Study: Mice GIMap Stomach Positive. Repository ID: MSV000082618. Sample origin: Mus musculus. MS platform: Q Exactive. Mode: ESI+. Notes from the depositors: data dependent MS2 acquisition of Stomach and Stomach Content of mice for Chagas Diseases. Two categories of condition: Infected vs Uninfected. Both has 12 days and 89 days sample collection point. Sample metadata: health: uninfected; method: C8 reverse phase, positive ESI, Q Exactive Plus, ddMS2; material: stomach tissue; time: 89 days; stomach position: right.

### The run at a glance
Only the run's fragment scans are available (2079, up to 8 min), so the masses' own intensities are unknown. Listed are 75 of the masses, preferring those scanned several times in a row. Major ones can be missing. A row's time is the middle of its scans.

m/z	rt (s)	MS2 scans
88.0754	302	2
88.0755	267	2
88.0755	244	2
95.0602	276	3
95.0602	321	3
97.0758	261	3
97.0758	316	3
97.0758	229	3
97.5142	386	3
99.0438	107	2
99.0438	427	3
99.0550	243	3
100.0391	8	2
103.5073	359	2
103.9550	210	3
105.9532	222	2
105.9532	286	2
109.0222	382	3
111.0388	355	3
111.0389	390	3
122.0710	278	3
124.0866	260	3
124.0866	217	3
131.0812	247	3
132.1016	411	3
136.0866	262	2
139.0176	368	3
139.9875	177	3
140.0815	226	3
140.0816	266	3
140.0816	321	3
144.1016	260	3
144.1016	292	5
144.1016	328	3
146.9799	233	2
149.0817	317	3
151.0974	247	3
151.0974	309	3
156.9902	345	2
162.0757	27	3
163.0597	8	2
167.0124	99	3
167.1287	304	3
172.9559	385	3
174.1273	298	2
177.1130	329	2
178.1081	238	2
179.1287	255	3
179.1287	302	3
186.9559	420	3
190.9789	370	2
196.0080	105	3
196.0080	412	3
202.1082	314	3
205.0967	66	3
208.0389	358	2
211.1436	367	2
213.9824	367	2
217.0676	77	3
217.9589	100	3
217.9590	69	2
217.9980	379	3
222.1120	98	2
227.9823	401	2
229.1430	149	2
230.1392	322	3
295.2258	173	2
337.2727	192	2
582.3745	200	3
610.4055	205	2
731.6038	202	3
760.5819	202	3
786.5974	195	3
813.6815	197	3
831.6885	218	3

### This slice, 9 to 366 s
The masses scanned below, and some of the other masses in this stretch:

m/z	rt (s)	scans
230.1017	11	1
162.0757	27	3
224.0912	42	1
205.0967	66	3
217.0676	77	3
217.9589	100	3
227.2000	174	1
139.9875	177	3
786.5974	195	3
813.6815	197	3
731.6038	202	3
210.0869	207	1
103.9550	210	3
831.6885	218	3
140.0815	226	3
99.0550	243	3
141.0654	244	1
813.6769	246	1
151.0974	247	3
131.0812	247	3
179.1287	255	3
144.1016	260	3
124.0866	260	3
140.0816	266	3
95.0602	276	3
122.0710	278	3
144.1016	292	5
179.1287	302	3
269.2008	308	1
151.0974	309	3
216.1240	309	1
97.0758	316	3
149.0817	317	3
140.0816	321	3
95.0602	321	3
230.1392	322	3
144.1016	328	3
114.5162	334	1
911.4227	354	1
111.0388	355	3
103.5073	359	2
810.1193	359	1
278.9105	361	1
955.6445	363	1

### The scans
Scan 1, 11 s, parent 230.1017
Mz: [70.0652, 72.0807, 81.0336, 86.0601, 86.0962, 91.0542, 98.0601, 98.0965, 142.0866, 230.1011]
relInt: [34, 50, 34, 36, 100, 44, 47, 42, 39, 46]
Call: Tentative composition C10H16NO5+.
Annotated peaks: 70.0652 C4H8N+; 72.0807 C4H10N+; 81.0336 C5H5O+; 86.0601 C4H8NO+; 86.0962 C5H12N+; 91.0542 C7H7+; 98.0601 C5H8NO+; 98.0965 C6H12N+; 142.0866 C7H12NO2+; 230.1011 C10H16NO5+ precursor

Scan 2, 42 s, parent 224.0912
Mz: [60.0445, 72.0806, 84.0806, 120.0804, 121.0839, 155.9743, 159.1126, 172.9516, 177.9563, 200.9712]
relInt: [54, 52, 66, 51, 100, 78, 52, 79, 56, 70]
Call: Tentative composition C11H14NO4+. Much of the strong signal is not assigned to this ion.

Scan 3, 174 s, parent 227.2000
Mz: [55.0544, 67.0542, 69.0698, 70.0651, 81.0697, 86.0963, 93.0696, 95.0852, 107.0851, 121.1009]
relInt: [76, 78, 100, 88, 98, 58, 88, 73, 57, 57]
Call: Low-mass fragments fit 95.0852 C7H11+, 81.0697 C6H9+, 69.0698 C5H9+, 67.0542 C5H7+, 55.0544 C4H7+.

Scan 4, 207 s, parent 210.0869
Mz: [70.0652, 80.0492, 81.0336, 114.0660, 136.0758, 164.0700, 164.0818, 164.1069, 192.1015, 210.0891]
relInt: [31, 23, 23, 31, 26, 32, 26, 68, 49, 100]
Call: Tentative composition C9H12N3O3+. The call may need more than this one scan.
Possible structures (probability): 3-hydroxypropionyl histidine, O=C(CCO)NC(Cc1cnc[nH]1)C(=O)O as [M+H-H2O]+ 0.17; 3-(1H-imidazol-5-yl)-2-(prop-2-enoylamino)propanoic acid, C=CC(=O)NC(Cc1cnc[nH]1)C(=O)O as [M+H]+ (in silico) 0.06; something else 0.77
Annotated peaks: 70.0652 C4H8N+; 80.0492 C5H6N+; 81.0336 C5H5O+; 114.0660 C4H8N3O+; 136.0758 C8H10NO+; 164.0818 C8H10N3O+; 210.0891 C9H12N3O3+ precursor

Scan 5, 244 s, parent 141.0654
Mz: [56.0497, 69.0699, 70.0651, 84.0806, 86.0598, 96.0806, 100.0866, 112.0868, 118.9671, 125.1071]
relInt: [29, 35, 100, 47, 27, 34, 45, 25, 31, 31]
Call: Tentative composition C6H9N2O2+. Much of the strong signal is not assigned to this ion.

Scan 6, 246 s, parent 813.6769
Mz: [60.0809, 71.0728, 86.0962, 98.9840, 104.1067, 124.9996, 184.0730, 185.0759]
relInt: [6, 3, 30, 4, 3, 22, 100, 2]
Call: Low-mass fragments fit 86.0962 C5H12N+, 60.0809 C3H10N+.

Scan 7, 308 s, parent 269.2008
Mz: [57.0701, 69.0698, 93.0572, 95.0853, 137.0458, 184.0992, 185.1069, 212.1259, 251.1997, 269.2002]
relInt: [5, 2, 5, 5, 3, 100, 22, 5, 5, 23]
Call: [M+H]+ of C18H24N2, probably 6PPD, CC(C)CC(C)Nc1ccc(Nc2ccccc2)cc1.
Possible structures for C18H24N2 [M+H]+ (probability): 6PPD, CC(C)CC(C)Nc1ccc(Nc2ccccc2)cc1 0.84; something else 0.16
Annotated peaks: 57.0701 C4H9+; 95.0853 C7H11+; 184.0992 C12H12N2+•; 185.1069 C12H13N2+; 269.2002 C18H25N2+ precursor

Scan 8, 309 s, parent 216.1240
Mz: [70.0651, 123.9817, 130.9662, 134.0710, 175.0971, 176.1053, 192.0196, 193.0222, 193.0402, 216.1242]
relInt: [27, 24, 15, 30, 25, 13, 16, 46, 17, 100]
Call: Tentative composition C11H14N5+. This scan alone may not settle the call.
Annotated peaks: 70.0651 C4H8N+; 134.0710 C7H8N3+; 175.0971 C9H11N4+; 176.1053 C9H12N4+•; 216.1242 C11H14N5+ precursor

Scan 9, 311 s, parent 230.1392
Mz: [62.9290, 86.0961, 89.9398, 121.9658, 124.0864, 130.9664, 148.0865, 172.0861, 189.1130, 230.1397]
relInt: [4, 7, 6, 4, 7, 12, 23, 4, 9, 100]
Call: Tentative composition C12H16N5+.
Annotated peaks: 86.0961 C5H12N+; 124.0864 C6H10N3+; 148.0865 C8H10N3+; 172.0861 C10H10N3+; 189.1130 C10H13N4+; 230.1397 C12H16N5+ precursor

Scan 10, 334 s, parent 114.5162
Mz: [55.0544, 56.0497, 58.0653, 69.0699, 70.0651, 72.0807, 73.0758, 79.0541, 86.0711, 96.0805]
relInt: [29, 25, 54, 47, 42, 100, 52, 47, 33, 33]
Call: Not annotated.

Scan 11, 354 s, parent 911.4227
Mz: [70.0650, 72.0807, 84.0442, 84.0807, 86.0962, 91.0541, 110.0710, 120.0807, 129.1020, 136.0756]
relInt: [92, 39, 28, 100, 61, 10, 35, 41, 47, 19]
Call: Low-mass fragments fit 136.0756 C8H10NO+, 129.1020 C6H13N2O+, 120.0807 C8H10N+, 110.0710 C5H8N3+, 91.0541 C7H7+, 86.0962 C5H12N+, 84.0807 C5H10N+, 84.0442 C4H6NO+, 72.0807 C4H10N+, 70.0650 C4H8N+. Commonly read as 136.0756 (tyrosine immonium), 120.0807 (phenylalanine immonium), 110.0710 (histidine immonium), though other structures fit.

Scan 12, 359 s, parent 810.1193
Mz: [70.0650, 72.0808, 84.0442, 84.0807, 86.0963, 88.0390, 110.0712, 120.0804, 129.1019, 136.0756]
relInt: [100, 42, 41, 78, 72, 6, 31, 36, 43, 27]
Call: Low-mass fragments fit 136.0756 C8H10NO+, 129.1019 C6H13N2O+, 120.0804 C8H10N+, 110.0712 C5H8N3+, 88.0390 C3H6NO2+, 86.0963 C5H12N+, 84.0807 C5H10N+, 84.0442 C4H6NO+, 72.0808 C4H10N+, 70.0650 C4H8N+. Commonly read as 136.0756 (tyrosine immonium), 120.0804 (phenylalanine immonium), 110.0712 (histidine immonium), though other structures fit.

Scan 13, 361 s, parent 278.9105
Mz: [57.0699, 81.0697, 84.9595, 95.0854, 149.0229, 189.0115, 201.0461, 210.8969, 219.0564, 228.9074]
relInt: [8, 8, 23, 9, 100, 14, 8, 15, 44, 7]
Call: Low-mass fragments fit 57.0699 C4H9+.

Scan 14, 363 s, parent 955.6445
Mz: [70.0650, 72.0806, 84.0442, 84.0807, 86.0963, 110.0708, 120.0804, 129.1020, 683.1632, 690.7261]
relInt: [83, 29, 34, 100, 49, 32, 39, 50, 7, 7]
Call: Low-mass fragments fit 129.1020 C6H13N2O+, 120.0804 C8H10N+, 110.0708 C5H8N3+, 86.0963 C5H12N+, 84.0807 C5H10N+, 84.0442 C4H6NO+, 72.0806 C4H10N+, 70.0650 C4H8N+. Commonly read as 120.0804 (phenylalanine immonium), 110.0708 (histidine immonium), 86.0963 (leucine or isoleucine immonium), though other structures fit.

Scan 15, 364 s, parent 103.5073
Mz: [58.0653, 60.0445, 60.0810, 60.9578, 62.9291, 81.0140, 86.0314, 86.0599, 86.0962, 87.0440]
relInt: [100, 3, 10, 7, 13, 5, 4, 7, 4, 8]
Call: Not annotated.

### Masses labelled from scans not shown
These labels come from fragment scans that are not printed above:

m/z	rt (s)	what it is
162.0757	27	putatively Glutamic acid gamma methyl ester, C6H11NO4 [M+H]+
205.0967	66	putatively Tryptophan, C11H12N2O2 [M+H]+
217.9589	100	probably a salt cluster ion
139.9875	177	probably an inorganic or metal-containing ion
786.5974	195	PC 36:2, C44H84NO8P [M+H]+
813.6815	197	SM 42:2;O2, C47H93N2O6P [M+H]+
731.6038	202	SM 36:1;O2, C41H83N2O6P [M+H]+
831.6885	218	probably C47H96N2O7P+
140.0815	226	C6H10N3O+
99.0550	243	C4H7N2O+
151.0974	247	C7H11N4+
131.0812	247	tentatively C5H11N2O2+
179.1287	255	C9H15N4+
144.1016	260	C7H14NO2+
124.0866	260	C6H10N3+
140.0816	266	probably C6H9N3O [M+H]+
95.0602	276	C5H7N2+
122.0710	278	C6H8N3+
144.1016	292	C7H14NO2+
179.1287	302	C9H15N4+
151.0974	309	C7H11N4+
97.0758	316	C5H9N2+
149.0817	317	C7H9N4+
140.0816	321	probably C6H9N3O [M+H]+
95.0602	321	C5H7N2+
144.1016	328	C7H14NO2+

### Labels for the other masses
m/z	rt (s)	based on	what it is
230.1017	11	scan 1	tentatively C10H16NO5+
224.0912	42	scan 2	tentatively C11H14NO4+ (the spectrum may be mixed)
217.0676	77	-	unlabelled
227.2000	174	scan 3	unlabelled
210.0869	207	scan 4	tentatively C9H12N3O3+
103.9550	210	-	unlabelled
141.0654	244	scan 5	tentatively C6H9N2O2+ (the spectrum may be mixed)
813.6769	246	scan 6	unlabelled
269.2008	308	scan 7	likely 6PPD, C18H24N2 [M+H]+, usually a lab contaminant
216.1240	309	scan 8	tentatively C11H14N5+
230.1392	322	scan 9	tentatively C12H16N5+
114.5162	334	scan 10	unlabelled
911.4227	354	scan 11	unlabelled
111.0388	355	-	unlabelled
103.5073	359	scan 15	unlabelled
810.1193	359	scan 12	unlabelled
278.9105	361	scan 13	unlabelled
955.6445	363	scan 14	unlabelled